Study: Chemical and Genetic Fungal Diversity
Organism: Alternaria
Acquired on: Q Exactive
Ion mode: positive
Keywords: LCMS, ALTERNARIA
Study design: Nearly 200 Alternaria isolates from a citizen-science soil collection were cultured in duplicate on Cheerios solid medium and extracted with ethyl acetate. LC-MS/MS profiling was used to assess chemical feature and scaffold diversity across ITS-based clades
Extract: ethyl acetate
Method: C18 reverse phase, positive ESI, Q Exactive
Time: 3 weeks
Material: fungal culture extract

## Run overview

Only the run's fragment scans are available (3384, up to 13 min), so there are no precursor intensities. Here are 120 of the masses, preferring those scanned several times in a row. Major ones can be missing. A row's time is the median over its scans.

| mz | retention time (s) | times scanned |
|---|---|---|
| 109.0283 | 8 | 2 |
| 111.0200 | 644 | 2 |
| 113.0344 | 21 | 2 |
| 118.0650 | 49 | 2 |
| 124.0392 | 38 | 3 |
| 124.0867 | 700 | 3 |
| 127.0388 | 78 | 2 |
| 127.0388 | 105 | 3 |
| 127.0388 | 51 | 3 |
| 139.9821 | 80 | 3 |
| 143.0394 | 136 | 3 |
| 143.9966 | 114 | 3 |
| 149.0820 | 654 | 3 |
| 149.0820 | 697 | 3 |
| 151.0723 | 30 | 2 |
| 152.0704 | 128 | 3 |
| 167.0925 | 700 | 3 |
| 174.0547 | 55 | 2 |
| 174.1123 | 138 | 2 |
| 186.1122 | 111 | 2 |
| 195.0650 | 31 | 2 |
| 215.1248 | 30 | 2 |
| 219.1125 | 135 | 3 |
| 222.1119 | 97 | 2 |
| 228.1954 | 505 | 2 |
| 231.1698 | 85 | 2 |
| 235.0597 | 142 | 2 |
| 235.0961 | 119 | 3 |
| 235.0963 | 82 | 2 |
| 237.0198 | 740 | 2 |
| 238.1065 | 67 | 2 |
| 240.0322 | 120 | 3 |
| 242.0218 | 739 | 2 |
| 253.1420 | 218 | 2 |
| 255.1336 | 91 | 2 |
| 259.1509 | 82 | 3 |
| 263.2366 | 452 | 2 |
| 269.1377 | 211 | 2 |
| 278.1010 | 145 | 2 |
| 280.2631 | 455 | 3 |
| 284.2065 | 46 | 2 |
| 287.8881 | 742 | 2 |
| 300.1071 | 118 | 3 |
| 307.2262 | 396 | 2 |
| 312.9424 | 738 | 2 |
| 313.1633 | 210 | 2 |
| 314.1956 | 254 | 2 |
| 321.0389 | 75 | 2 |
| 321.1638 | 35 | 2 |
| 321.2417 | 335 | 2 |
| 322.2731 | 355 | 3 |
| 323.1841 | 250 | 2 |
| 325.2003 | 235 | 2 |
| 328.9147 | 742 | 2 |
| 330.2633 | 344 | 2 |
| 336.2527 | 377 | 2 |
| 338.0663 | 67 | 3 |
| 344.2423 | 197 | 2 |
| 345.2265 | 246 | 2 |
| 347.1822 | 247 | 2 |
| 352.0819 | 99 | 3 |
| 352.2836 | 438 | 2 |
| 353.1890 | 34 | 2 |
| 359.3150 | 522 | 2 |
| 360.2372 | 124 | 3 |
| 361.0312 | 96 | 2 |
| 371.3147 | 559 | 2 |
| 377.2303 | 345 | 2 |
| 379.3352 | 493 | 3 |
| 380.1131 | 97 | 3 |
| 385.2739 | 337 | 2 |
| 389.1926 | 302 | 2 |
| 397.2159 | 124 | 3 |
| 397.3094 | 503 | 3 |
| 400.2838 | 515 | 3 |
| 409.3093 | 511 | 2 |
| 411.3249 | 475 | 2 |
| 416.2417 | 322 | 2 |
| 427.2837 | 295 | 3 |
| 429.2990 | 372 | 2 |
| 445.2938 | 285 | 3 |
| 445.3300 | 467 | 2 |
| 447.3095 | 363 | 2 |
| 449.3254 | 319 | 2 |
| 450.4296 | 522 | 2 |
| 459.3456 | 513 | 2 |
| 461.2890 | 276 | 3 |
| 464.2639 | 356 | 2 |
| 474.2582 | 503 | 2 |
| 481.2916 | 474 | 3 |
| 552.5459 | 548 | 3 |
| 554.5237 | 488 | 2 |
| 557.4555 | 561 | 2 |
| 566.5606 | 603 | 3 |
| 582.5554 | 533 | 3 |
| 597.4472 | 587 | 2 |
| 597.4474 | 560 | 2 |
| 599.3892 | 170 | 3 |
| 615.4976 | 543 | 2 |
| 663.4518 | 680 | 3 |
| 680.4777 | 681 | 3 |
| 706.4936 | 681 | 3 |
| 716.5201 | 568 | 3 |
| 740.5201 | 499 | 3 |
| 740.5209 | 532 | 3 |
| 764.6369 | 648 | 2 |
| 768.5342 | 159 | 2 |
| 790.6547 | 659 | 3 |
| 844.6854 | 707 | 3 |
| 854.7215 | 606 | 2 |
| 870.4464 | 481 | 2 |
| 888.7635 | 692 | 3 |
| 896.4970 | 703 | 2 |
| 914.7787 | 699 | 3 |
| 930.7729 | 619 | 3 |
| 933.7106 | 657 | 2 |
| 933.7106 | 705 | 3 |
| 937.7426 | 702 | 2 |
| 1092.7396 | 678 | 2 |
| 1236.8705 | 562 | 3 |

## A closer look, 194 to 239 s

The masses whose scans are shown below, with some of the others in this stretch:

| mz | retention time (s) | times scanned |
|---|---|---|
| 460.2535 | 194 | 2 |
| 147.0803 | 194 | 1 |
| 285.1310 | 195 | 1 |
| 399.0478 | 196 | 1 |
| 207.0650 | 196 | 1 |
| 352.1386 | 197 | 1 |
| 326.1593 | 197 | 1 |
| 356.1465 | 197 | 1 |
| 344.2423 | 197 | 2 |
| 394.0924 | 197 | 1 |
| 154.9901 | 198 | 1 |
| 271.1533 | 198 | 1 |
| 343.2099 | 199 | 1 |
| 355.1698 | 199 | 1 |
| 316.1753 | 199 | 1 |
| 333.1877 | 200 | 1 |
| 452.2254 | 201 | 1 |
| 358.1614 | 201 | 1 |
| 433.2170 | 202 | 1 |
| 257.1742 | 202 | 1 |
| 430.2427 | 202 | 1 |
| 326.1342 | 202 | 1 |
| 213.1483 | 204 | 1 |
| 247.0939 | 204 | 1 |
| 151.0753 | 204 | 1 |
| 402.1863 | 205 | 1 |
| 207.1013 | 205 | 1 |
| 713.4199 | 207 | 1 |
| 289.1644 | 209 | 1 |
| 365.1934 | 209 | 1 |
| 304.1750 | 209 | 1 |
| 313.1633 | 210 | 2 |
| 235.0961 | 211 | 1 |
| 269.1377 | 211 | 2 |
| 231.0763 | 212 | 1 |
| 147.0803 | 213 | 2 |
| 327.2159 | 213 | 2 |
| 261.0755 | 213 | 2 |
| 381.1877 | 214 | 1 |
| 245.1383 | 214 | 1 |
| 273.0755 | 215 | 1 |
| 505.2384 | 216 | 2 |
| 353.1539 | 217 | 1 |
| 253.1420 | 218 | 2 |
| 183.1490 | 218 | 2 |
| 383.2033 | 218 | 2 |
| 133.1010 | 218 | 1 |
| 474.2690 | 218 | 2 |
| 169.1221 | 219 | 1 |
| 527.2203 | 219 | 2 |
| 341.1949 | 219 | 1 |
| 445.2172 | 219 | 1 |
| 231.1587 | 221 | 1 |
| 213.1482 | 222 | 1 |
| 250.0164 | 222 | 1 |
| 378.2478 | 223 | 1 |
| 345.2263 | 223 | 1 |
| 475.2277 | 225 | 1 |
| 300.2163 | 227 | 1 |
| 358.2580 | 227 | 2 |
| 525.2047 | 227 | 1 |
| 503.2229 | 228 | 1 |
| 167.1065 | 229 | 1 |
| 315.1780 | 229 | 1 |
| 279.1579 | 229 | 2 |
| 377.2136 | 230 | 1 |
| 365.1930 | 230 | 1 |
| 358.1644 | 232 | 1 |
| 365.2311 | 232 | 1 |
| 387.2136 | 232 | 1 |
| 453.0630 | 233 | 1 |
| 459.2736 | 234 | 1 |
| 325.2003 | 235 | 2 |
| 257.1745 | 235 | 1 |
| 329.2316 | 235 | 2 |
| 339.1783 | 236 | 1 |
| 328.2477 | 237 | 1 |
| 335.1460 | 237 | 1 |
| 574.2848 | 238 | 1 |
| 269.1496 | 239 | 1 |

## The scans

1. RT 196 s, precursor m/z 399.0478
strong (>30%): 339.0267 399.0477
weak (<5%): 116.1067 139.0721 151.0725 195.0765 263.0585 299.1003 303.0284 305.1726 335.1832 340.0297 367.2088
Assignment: C15H18Cl2N2NaO5+; most likely C15H18Cl2N2O5 as [M+Na]+. No structure assigned. This ion alone may not settle the call.
Peak assignments:
- m/z 399.0477 precursor
- m/z 339.0267 C13H14Cl2N2NaO3+ (loss of C2H4O2)
- m/z 303.0284 C12H13Cl2N2O3+ (loss of C3H5NaO2)

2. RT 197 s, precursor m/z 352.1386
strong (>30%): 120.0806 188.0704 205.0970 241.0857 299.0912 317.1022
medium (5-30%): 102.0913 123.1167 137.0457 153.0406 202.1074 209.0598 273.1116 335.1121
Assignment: Best ion formula, uncertain: C17H22NO7+.
Peak assignments:
- m/z 335.1121 C17H19O7+ (loss of NH3)
- m/z 317.1022 C17H17O6+ (loss of H2O + NH3)
- m/z 299.0912 C17H15O5+ (loss of 2 H2O + NH3)
- m/z 273.1116 C16H17O4+ (loss of CH5NO3)
- m/z 241.0857 C15H13O3+
- m/z 209.0598 C14H9O2+
- m/z 202.1074 C9H16NO4+ (loss of C8H6O3)
- m/z 188.0704 C11H10NO2+ (loss of C6H12O5)
- m/z 123.1167 C9H15+

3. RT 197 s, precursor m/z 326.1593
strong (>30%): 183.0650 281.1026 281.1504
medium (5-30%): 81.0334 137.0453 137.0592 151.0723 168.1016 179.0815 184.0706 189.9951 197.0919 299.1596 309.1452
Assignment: Best ion formula, uncertain: C16H24NO6+. A better scan would help confirm this.

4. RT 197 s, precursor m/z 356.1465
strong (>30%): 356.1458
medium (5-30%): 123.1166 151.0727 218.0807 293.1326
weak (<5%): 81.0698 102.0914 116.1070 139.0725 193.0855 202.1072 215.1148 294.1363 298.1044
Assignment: C18H23NNaO5+; most likely C18H23NO5 as [M+Na]+. No structure assigned. This ion alone may not settle the call.
Peak assignments:
- m/z 356.1458 precursor
- m/z 298.1044 C15H17NNaO4+ (loss of C3H6O)
- m/z 218.0807 C12H12NO3+ (loss of C6H11NaO2)
- m/z 202.1072 C9H16NO4+ (loss of C9H7NaO)
- m/z 193.0855 C11H13O3+ (loss of C7H10NNaO2)
- m/z 151.0727 C7H12NaO2+
- m/z 139.0725 C6H12NaO2+
- m/z 123.1166 C9H15+
- m/z 116.1070 C6H14NO+
- m/z 102.0914 C5H12NO+
- m/z 81.0698 C6H9+

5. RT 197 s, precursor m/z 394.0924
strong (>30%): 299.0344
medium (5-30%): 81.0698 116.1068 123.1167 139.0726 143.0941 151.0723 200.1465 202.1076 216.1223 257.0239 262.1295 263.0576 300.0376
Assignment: Comes out with scan 1, and the two masses fit one molecule, C15H18Cl2N2O5, as [M+Na]+ there and [M+NH4]+ here. The ion is then C15H22Cl2N3O5+.
Possible structures for C15H18Cl2N2O5 [M+NH4]+ (probability):
- CC(=O)Nc1ccc(C(O)C(COC(C)=O)NC(=O)C(Cl)Cl)cc1 (in silico) 0.20
- something else 0.80
Peak assignments:
- m/z 299.0344 C13H13Cl2N2O2+
- m/z 263.0576 C13H12ClN2O2+
- m/z 257.0239 C11H11Cl2N2O+ (loss of C4H11NO4)
- m/z 216.1223 C10H18NO4+ (loss of C5H4Cl2N2O)
- m/z 202.1076 C9H16NO4+ (loss of C6H6Cl2N2O)
- m/z 123.1167 C9H15+
- m/z 116.1068 C6H14NO+
- m/z 81.0698 C6H9+

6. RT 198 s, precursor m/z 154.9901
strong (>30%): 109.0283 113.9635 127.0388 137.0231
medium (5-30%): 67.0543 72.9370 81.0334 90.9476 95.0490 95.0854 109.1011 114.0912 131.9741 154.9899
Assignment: Likely iron adduct ion: FeC4H7N2O+. A better scan would help confirm this.

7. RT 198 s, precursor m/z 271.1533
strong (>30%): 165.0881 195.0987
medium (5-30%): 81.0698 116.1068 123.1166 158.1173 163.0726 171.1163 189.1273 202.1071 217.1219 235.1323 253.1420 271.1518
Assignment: Best ion formula, uncertain: C14H23O5+. A better scan would help confirm this. Much of the strong signal is not assigned to this ion.

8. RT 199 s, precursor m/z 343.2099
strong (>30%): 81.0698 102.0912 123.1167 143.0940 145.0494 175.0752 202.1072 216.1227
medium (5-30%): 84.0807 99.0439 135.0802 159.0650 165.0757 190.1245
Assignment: Small ions: 165.0757 C6H13O5+, 159.0650 C7H11O4+, 145.0494 C6H9O4+, 135.0802 C9H11O+, 123.1167 C9H15+, 102.0912 C5H12NO+, 99.0439 C5H7O2+, 84.0807 C5H10N+, 81.0698 C6H9+.

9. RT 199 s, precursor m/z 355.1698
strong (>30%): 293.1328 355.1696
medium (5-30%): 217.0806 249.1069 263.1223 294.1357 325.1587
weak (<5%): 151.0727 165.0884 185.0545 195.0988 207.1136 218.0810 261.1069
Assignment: Best ion formula, uncertain: C12H24N6NaO5+.
Possible structures for C12H24N6O5 [M+Na]+ (probability):
- COCN(COC)c1nc(NCO)nc(N(COC)COC)n1 0.20
- COCNc1nc(N(CO)COC)nc(N(COC)COC)n1 0.15
- something else 0.65
Peak assignments:
- m/z 355.1696 precursor
- m/z 325.1587 C11H22N6NaO4+ (loss of CH2O)
- m/z 293.1328 C10H18N6NaO3+ (loss of C2H6O2)
- m/z 263.1223 C9H16N6NaO2+ (loss of C3H8O3)
- m/z 249.1069 C8H14N6NaO2+ (loss of C4H10O3)

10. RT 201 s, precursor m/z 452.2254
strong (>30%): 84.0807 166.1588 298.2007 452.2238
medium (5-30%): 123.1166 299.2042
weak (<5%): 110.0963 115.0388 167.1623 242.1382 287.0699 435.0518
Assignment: Tentatively COC(=O)CCC(=O)OCCN1C(C)(C)CC(OC(=O)CCC(=O)OC)CC1(C)C (C21H35NO8, [M+Na]+).
Possible structures for C21H35NO8 [M+Na]+ (probability):
- COC(=O)CCC(=O)OCCN1C(C)(C)CC(OC(=O)CCC(=O)OC)CC1(C)C 0.52
- something else 0.48
Peak assignments:
- m/z 452.2238 precursor
- m/z 298.2007 C16H28NO4+ (loss of C5H7NaO4)
- m/z 166.1588 C11H20N+
- m/z 123.1166 C9H15+
- m/z 84.0807 C5H10N+

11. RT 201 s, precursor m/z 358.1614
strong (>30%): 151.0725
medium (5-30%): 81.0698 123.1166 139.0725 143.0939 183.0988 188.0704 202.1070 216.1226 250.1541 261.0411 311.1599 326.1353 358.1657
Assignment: Best ion formula, uncertain: C18H25NNaO5+. This ion alone may not settle the call.
Peak assignments:
- m/z 358.1657 precursor
- m/z 326.1353 C17H21NNaO4+ (loss of CH4O)
- m/z 216.1226 C10H18NO4+ (loss of C8H7NaO)
- m/z 202.1070 C9H16NO4+ (loss of C9H9NaO)
- m/z 188.0704 C11H10NO2+ (loss of C7H15NaO3)
- m/z 183.0988 C8H16NaO3+ (loss of C10H9NO2)
- m/z 151.0725 C7H12NaO2+
- m/z 139.0725 C6H12NaO2+
- m/z 123.1166 C9H15+
- m/z 81.0698 C6H9+

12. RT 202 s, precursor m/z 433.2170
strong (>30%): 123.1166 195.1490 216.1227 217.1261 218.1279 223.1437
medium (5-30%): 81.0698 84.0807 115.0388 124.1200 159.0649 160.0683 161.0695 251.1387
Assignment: Small ions: 159.0649 C7H11O4+, 123.1166 C9H15+, 115.0388 C5H7O3+, 84.0807 C5H10N+, 81.0698 C6H9+.

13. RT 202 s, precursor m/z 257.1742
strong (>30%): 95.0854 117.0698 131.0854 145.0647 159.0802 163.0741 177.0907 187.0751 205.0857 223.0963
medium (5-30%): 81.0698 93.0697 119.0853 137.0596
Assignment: Small ions: 95.0854 C7H11+, 93.0697 C7H9+, 81.0698 C6H9+.

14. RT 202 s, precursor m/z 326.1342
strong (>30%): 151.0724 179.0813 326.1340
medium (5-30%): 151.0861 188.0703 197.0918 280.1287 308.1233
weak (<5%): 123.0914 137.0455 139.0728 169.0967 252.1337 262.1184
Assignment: C14H20N3O6+; most likely C14H19N3O6 as [M+H]+. No structure assigned. Likely class: Carboxylic acids and derivatives.
Peak assignments:
- m/z 326.1340 precursor
- m/z 308.1233 C14H18N3O5+ (loss of H2O)
- m/z 280.1287 C13H18N3O4+ (loss of CH2O2)
- m/z 262.1184 C13H16N3O3+ (loss of CH2O2 + H2O)
- m/z 252.1337 C12H18N3O3+ (loss of C2H2O3)
- m/z 197.0918 C9H13N2O3+ (loss of C5H7NO3)
- m/z 188.0703 C11H10NO2+ (loss of C3H10N2O4)
- m/z 179.0813 C9H11N2O2+ (loss of C5H9NO4)
- m/z 169.0967 C8H13N2O2+ (loss of C6H7NO4)
- m/z 151.0861 C8H11N2O+ (loss of C6H9NO5)
- m/z 139.0728 C6H9N3O+•
- m/z 123.0914 C7H11N2+

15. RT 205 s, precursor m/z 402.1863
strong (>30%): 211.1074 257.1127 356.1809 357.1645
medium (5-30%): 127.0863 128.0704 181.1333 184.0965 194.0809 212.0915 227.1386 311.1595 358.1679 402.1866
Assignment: C17H28N3O8+; most likely C17H27N3O8 as [M+H]+. No structure assigned.
Peak assignments:
- m/z 402.1866 precursor
- m/z 357.1645 C16H25N2O7+ (loss of CH3NO)
- m/z 356.1809 C16H26N3O6+ (loss of CH2O2)
- m/z 311.1595 C15H23N2O5+ (loss of C2H5NO3)
- m/z 257.1127 C11H17N2O5+ (loss of C6H11NO3)
- m/z 227.1386 C11H19N2O3+ (loss of C6H9NO5)
- m/z 212.0915 C10H14NO4+ (loss of C7H14N2O4)
- m/z 211.1074 C10H15N2O3+ (loss of C7H13NO5)
- m/z 194.0809 C10H12NO3+
- m/z 184.0965 C9H14NO3+
- m/z 181.1333 C10H17N2O+
- m/z 128.0704 C6H10NO2+
- m/z 127.0863 C6H11N2O+

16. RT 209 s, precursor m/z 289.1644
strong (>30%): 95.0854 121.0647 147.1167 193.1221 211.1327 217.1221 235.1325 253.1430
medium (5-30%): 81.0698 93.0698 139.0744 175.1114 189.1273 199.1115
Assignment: C14H25O6+; most likely C14H24O6 as [M+H]+. No structure assigned.
Possible structures for C14H24O6 [M+H]+ (probability):
- 3,10-dihydroxy-4,9-dimethyldodec-6-enedioic acid, CC(CC=CCC(C)C(O)CC(=O)O)C(O)CC(=O)O 0.30
- something else 0.70
Peak assignments:
- m/z 253.1430 C14H21O4+ (loss of 2 H2O)
- m/z 235.1325 C14H19O3+ (loss of 3 H2O)
- m/z 217.1221 C14H17O2+
- m/z 211.1327 C12H19O3+ (loss of C2H6O3)
- m/z 199.1115 C14H15O+
- m/z 193.1221 C12H17O2+
- m/z 189.1273 C13H17O+
- m/z 175.1114 C12H15O+
- m/z 147.1167 C11H15+
- m/z 139.0744 C8H11O2+ (loss of C6H14O4)
- m/z 121.0647 C8H9O+
- m/z 95.0854 C7H11+ (loss of C7H14O6)
- m/z 93.0698 C7H9+ (loss of C7H16O6)
- m/z 81.0698 C6H9+

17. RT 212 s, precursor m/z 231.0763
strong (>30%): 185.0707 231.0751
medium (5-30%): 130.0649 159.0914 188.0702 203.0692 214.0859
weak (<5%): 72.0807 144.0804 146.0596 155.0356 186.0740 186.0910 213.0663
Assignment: The ion is C12H11N2O3+.
Peak assignments:
- m/z 231.0751 precursor
- m/z 213.0663 C12H9N2O2+ (loss of H2O)
- m/z 188.0702 C11H10NO2+ (loss of HNCO)
- m/z 185.0707 C11H9N2O+ (loss of CH2O2)
- m/z 159.0914 C10H11N2+ (loss of C2O3)
- m/z 144.0804 C10H10N+ (loss of C2HNO3)
- m/z 130.0649 C9H8N+ (loss of C3H3NO3)

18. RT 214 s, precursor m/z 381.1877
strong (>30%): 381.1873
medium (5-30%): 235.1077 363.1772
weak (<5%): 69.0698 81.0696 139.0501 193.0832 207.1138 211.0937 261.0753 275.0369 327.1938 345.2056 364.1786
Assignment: The ion is C18H30NaO7+.
Peak assignments:
- m/z 381.1873 precursor
- m/z 363.1772 C18H28NaO6+ (loss of H2O)
- m/z 211.0937 C9H16NaO4+ (loss of C9H14O3)
- m/z 193.0832 C9H14NaO3+ (loss of C9H16O4)
- m/z 81.0696 C6H9+
- m/z 69.0698 C5H9+

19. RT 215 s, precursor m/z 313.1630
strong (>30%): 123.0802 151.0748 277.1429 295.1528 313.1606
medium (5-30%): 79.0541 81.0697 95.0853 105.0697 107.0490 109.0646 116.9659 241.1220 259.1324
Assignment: Mass differences fit H2O to 295.1528, 2 H2O to 277.1429, 3 H2O to 259.1324. Small ions: 123.0802 C8H11O+, 109.0646 C7H9O+, 107.0490 C7H7O+, 105.0697 C8H9+, 95.0853 C7H11+, 81.0697 C6H9+, 79.0541 C6H7+.

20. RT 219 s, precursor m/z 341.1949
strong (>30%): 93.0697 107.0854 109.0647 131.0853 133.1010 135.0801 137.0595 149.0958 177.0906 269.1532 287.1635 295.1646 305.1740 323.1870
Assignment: Level 4: C18H29O6+.
Peak assignments:
- m/z 305.1740 C18H25O4+ (loss of 2 H2O)
- m/z 287.1635 C18H23O3+ (loss of 3 H2O)
- m/z 269.1532 C18H21O2+
- m/z 177.0906 C11H13O2+ (loss of C7H16O4)
- m/z 149.0958 C10H13O+ (loss of C8H16O5)
- m/z 137.0595 C8H9O2+
- m/z 135.0801 C9H11O+
- m/z 133.1010 C10H13+
- m/z 131.0853 C10H11+
- m/z 109.0647 C7H9O+
- m/z 107.0854 C8H11+
- m/z 93.0697 C7H9+

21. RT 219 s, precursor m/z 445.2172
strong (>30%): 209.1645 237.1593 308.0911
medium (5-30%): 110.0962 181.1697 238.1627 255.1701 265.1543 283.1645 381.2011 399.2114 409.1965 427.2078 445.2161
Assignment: Best ion formula, uncertain: C20H33N2O9+.
Peak assignments:
- m/z 445.2161 precursor
- m/z 427.2078 C20H31N2O8+ (loss of H2O)
- m/z 409.1965 C20H29N2O7+ (loss of 2 H2O)
- m/z 399.2114 C19H31N2O7+ (loss of CH2O2)
- m/z 381.2011 C19H29N2O6+ (loss of CH2O2 + H2O)
- m/z 283.1645 C14H23N2O4+ (loss of C6H10O5)
- m/z 265.1543 C14H21N2O3+ (loss of C6H12O6)
- m/z 255.1701 C13H23N2O3+ (loss of C7H10O6)
- m/z 237.1593 C13H21N2O2+
- m/z 209.1645 C12H21N2O+
- m/z 181.1697 C11H21N2+
- m/z 110.0962 C7H12N+

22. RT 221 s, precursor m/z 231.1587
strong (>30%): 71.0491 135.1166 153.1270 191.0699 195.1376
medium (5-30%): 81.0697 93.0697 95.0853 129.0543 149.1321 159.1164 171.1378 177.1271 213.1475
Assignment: C12H23O4+; most likely C12H22O4 as [M+H]+. No structure assigned.
Peak assignments:
- m/z 213.1475 C12H21O3+ (loss of H2O)
- m/z 195.1376 C12H19O2+ (loss of 2 H2O)
- m/z 177.1271 C12H17O+ (loss of 3 H2O)
- m/z 171.1378 C10H19O2+ (loss of C2H4O2)
- m/z 159.1164 C12H15+
- m/z 153.1270 C10H17O+ (loss of C2H6O3)
- m/z 149.1321 C11H17+
- m/z 135.1166 C10H15+
- m/z 129.0543 C6H9O3+ (loss of C6H14O)
- m/z 95.0853 C7H11+ (loss of C5H12O4)
- m/z 93.0697 C7H9+
- m/z 81.0697 C6H9+ (loss of C6H14O4)
- m/z 71.0491 C4H7O+ (loss of C8H16O3)

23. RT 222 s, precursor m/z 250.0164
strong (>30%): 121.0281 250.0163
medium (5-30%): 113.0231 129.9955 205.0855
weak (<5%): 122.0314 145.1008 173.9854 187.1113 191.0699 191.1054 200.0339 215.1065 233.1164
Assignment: C11H8NO4S+; most likely C11H7NO4S as [M+H]+. No structure assigned.
Possible structures for C11H7NO4S [M+H]+ (probability):
- O=C(O)c1csc(C(=O)c2ccc(O)cc2)n1 (in silico) 0.08
- O=C(O)c1csc(C(=O)c2ccccc2O)n1 (in silico) 0.04
- something else 0.88
Peak assignments:
- m/z 250.0163 precursor
- m/z 129.9955 C4H4NO2S+ (loss of C7H4O2)
- m/z 121.0281 C7H5O2+ (loss of C4H3NO2S)
- m/z 113.0231 C5H5O3+ (loss of C6H3NOS)

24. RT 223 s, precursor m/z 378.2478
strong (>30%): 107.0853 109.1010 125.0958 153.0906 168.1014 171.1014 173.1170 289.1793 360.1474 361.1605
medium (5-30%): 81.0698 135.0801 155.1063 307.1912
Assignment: Best ion formula, uncertain: C18H36NO7+.
Peak assignments:
- m/z 289.1793 C18H25O3+
- m/z 173.1170 C9H17O3+
- m/z 171.1014 C9H15O3+
- m/z 168.1014 C9H14NO2+
- m/z 155.1063 C9H15O2+
- m/z 153.0906 C9H13O2+
- m/z 135.0801 C9H11O+
- m/z 125.0958 C8H13O+
- m/z 109.1010 C8H13+
- m/z 107.0853 C8H11+
- m/z 81.0698 C6H9+

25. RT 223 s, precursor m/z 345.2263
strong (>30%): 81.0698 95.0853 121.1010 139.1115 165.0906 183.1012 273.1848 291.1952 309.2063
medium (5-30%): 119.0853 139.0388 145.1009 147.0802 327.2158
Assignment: C18H33O6+; most likely C18H32O6 as [M+H]+. No structure assigned. Likely class: Fatty Acyls.
Peak assignments:
- m/z 327.2158 C18H31O5+ (loss of H2O)
- m/z 309.2063 C18H29O4+ (loss of 2 H2O)
- m/z 291.1952 C18H27O3+ (loss of 3 H2O)
- m/z 273.1848 C18H25O2+
- m/z 183.1012 C10H15O3+ (loss of C8H18O3)
- m/z 165.0906 C10H13O2+
- m/z 147.0802 C10H11O+
- m/z 145.1009 C11H13+
- m/z 139.1115 C9H15O+
- m/z 139.0388 C7H7O3+
- m/z 119.0853 C9H11+
- m/z 95.0853 C7H11+
- m/z 81.0698 C6H9+

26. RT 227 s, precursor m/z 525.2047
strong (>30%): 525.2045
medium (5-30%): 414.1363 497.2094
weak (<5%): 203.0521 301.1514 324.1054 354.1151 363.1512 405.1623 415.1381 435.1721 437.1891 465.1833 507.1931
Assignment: Mass differences fit H2O to 507.1931, CO to 497.2094, C2H4O2 to 465.1833, C6H10O5 to 363.1512. Tentative formulas, best first: C28H33N2O6S+, score 0.31.

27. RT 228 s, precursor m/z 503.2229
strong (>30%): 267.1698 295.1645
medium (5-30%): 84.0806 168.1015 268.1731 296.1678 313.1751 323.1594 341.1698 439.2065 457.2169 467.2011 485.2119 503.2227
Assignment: Ion C22H35N2O11+; neutral C22H34N2O11, RDBE 7; structure open.
Peak assignments:
- m/z 503.2227 precursor
- m/z 485.2119 C22H33N2O10+ (loss of H2O)
- m/z 467.2011 C22H31N2O9+ (loss of 2 H2O)
- m/z 457.2169 C21H33N2O9+ (loss of CH2O2)
- m/z 439.2065 C21H31N2O8+ (loss of CH2O2 + H2O)
- m/z 341.1698 C16H25N2O6+ (loss of C6H10O5)
- m/z 323.1594 C16H23N2O5+ (loss of C6H12O6)
- m/z 313.1751 C15H25N2O5+ (loss of C7H10O6)
- m/z 295.1645 C15H23N2O4+
- m/z 267.1698 C14H23N2O3+
- m/z 168.1015 C9H14NO2+
- m/z 84.0806 C5H10N+

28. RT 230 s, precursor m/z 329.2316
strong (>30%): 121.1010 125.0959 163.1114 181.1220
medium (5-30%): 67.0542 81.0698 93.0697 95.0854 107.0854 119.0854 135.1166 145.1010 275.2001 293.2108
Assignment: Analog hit: FA 18:2;O | [M+H]+ | delta +31.9898 | +O2. Ion C18H33O5+, neutral C18H32O5. The scaffold is a hypothesis.
Peak assignments:
- m/z 293.2108 C18H29O3+ (loss of 2 H2O)
- m/z 275.2001 C18H27O2+ (loss of 3 H2O)
- m/z 181.1220 C11H17O2+ (loss of C7H16O3)
- m/z 145.1010 C11H13+
- m/z 135.1166 C10H15+ (loss of C8H18O5)
- m/z 125.0959 C8H13O+
- m/z 119.0854 C9H11+
- m/z 107.0854 C8H11+
- m/z 95.0854 C7H11+
- m/z 93.0697 C7H9+
- m/z 81.0698 C6H9+
- m/z 67.0542 C5H7+

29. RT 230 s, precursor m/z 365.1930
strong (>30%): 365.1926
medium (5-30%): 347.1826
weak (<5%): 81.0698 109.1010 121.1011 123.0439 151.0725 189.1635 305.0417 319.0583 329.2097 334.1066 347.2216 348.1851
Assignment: C18H30NaO6+; most likely C18H30O6 as [M+Na]+. No structure assigned.
Peak assignments:
- m/z 365.1926 precursor
- m/z 347.1826 C18H28NaO5+ (loss of H2O)
- m/z 189.1635 C14H21+ (loss of C4H9NaO6)
- m/z 151.0725 C7H12NaO2+
- m/z 123.0439 C7H7O2+
- m/z 109.1010 C8H13+
- m/z 81.0698 C6H9+

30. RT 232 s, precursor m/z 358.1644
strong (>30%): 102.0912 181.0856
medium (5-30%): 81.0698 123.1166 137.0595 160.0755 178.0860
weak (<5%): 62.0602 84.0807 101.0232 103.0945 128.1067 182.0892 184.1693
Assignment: Best ion formula, uncertain: C20H24NO5+.
Peak assignments:
- m/z 181.0856 C10H13O3+ (loss of C10H11NO2)
- m/z 178.0860 C10H12NO2+ (loss of C10H12O3)
- m/z 160.0755 C10H10NO+ (loss of C10H14O4)
- m/z 137.0595 C8H9O2+
- m/z 123.1166 C9H15+
- m/z 102.0912 C5H12NO+
- m/z 101.0232 C4H5O3+
- m/z 81.0698 C6H9+
- m/z 62.0602 C2H8NO+

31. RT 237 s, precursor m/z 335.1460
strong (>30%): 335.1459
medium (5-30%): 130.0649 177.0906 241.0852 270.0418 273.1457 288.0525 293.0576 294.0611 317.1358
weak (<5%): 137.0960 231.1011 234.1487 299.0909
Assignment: The ion is C16H24NaO6+.
Peak assignments:
- m/z 335.1459 precursor
- m/z 317.1358 C16H22NaO5+ (loss of H2O)
- m/z 273.1457 C15H22NaO3+ (loss of CH2O3)
- m/z 231.1011 C14H15O3+
- m/z 177.0906 C11H13O2+ (loss of C5H11NaO4)
- m/z 137.0960 C9H13O+ (loss of C7H11NaO5)

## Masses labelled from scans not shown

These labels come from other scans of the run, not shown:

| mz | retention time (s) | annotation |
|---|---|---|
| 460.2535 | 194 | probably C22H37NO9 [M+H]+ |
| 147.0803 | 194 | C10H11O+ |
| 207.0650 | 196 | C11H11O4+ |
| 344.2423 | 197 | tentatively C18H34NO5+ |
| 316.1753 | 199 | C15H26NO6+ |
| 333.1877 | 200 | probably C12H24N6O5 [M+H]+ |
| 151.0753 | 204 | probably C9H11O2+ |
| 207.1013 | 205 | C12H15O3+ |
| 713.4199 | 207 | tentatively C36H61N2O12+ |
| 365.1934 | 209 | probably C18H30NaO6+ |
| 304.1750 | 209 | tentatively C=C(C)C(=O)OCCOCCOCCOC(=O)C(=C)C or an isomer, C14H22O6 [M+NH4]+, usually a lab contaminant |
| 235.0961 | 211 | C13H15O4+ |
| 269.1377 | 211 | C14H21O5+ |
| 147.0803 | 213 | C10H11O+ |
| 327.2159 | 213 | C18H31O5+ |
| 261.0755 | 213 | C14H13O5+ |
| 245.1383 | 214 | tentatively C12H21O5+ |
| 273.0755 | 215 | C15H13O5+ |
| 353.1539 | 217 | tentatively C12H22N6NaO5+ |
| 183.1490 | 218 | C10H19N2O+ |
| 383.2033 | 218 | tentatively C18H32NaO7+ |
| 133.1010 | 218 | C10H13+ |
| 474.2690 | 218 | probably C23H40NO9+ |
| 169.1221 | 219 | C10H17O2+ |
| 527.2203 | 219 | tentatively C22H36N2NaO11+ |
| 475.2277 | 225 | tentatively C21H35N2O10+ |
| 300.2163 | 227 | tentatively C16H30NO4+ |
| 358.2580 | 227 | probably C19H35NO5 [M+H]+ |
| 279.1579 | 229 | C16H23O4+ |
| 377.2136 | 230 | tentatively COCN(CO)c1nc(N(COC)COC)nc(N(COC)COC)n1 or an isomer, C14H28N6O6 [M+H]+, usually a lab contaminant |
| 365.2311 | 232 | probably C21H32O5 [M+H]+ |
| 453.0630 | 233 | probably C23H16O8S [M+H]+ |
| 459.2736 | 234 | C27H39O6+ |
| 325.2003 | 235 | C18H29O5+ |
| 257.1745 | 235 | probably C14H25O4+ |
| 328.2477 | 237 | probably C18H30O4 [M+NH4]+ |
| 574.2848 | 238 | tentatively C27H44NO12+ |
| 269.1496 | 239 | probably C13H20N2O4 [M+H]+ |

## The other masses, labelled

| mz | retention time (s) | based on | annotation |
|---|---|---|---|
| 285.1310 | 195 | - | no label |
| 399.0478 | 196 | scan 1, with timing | probably [M+Na]+ of the molecule that gives 394.0924 (C15H18Cl2N2O5) |
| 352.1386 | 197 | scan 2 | tentatively C17H22NO7+ |
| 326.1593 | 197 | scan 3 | tentatively C16H24NO6+ |
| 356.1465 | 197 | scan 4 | probably C18H23NO5 [M+Na]+ |
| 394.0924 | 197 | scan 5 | probably C15H18Cl2N2O5 [M+NH4]+ |
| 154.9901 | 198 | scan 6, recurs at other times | probably an iron adduct ion (perhaps background, or a peak's tail) |
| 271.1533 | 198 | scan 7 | tentatively C14H23O5+ (the spectrum may be mixed) |
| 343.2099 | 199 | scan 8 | no label |
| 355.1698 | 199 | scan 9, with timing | probably [M+Na]+ of the molecule that gives 333.1877 (C12H24N6O5) |
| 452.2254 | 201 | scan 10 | tentatively COC(=O)CCC(=O)OCCN1C(C)(C)CC(OC(=O)CCC(=O)OC)CC1(C)C, C21H35NO8 [M+Na]+, usually a lab contaminant |
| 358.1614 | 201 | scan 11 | tentatively C18H25NNaO5+ |
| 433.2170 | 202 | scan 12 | no label |
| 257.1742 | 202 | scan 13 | no label |
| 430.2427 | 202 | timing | probably [M+H]+ of the molecule that gives 452.2254 (C21H35NO8), usually a lab contaminant |
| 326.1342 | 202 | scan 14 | probably C14H19N3O6 [M+H]+ |
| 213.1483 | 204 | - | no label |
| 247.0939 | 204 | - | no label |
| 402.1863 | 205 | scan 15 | probably C17H27N3O8 [M+H]+ |
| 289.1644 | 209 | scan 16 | probably C14H24O6 [M+H]+ |
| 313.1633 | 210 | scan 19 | no label |
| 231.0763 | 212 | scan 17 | C12H11N2O3+ |
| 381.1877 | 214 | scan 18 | C18H30NaO7+ |
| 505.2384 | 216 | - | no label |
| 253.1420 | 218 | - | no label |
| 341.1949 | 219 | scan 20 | C18H29O6+ |
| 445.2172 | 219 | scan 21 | tentatively C20H33N2O9+ |
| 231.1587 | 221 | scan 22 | probably C12H22O4 [M+H]+ |
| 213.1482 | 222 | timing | probably [M+H-H2O]+ of the molecule that gives 231.1587 (C12H22O4) |
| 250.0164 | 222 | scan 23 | probably C11H7NO4S [M+H]+ |
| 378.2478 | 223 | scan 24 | tentatively C18H36NO7+ |
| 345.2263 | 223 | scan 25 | probably C18H32O6 [M+H]+ |
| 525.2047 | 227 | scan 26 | no label |
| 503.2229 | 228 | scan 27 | C22H35N2O11+ |
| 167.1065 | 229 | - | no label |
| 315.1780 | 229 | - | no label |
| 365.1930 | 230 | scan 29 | probably C18H30O6 [M+Na]+ |
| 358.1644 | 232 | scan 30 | tentatively C20H24NO5+ |
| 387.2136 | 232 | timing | probably [M+Na]+ of the molecule that gives 365.2311 (C21H32O5) |
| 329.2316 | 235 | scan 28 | probably C18H32O5 [M+H]+ |
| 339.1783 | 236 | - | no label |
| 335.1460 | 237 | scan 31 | C16H24NaO6+ |

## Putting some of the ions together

- At 197 s, 2 masses probably come from one molecule, C15H18Cl2N2O5: 394.0924 [M+NH4]+ and 399.0478 [M+Na]+.
- At 200 s, 2 masses probably come from one molecule, C12H24N6O5: 333.1877 [M+H]+ and 355.1698 [M+Na]+.
- At 201 s, 2 masses probably come from one molecule, tentatively COC(=O)CCC(=O)OCCN1C(C)(C)CC(OC(=O)CCC(=O)OC)CC1(C)C (C21H35NO8), usually a lab contaminant: 452.2254 [M+Na]+ and 430.2427 [M+H]+.
- At 221 s, 2 masses probably come from one molecule, C12H22O4: 231.1587 [M+H]+ and 213.1482 [M+H-H2O]+.
- At 232 s, 2 masses probably come from one molecule, C21H32O5: 365.2311 [M+H]+ and 387.2136 [M+Na]+.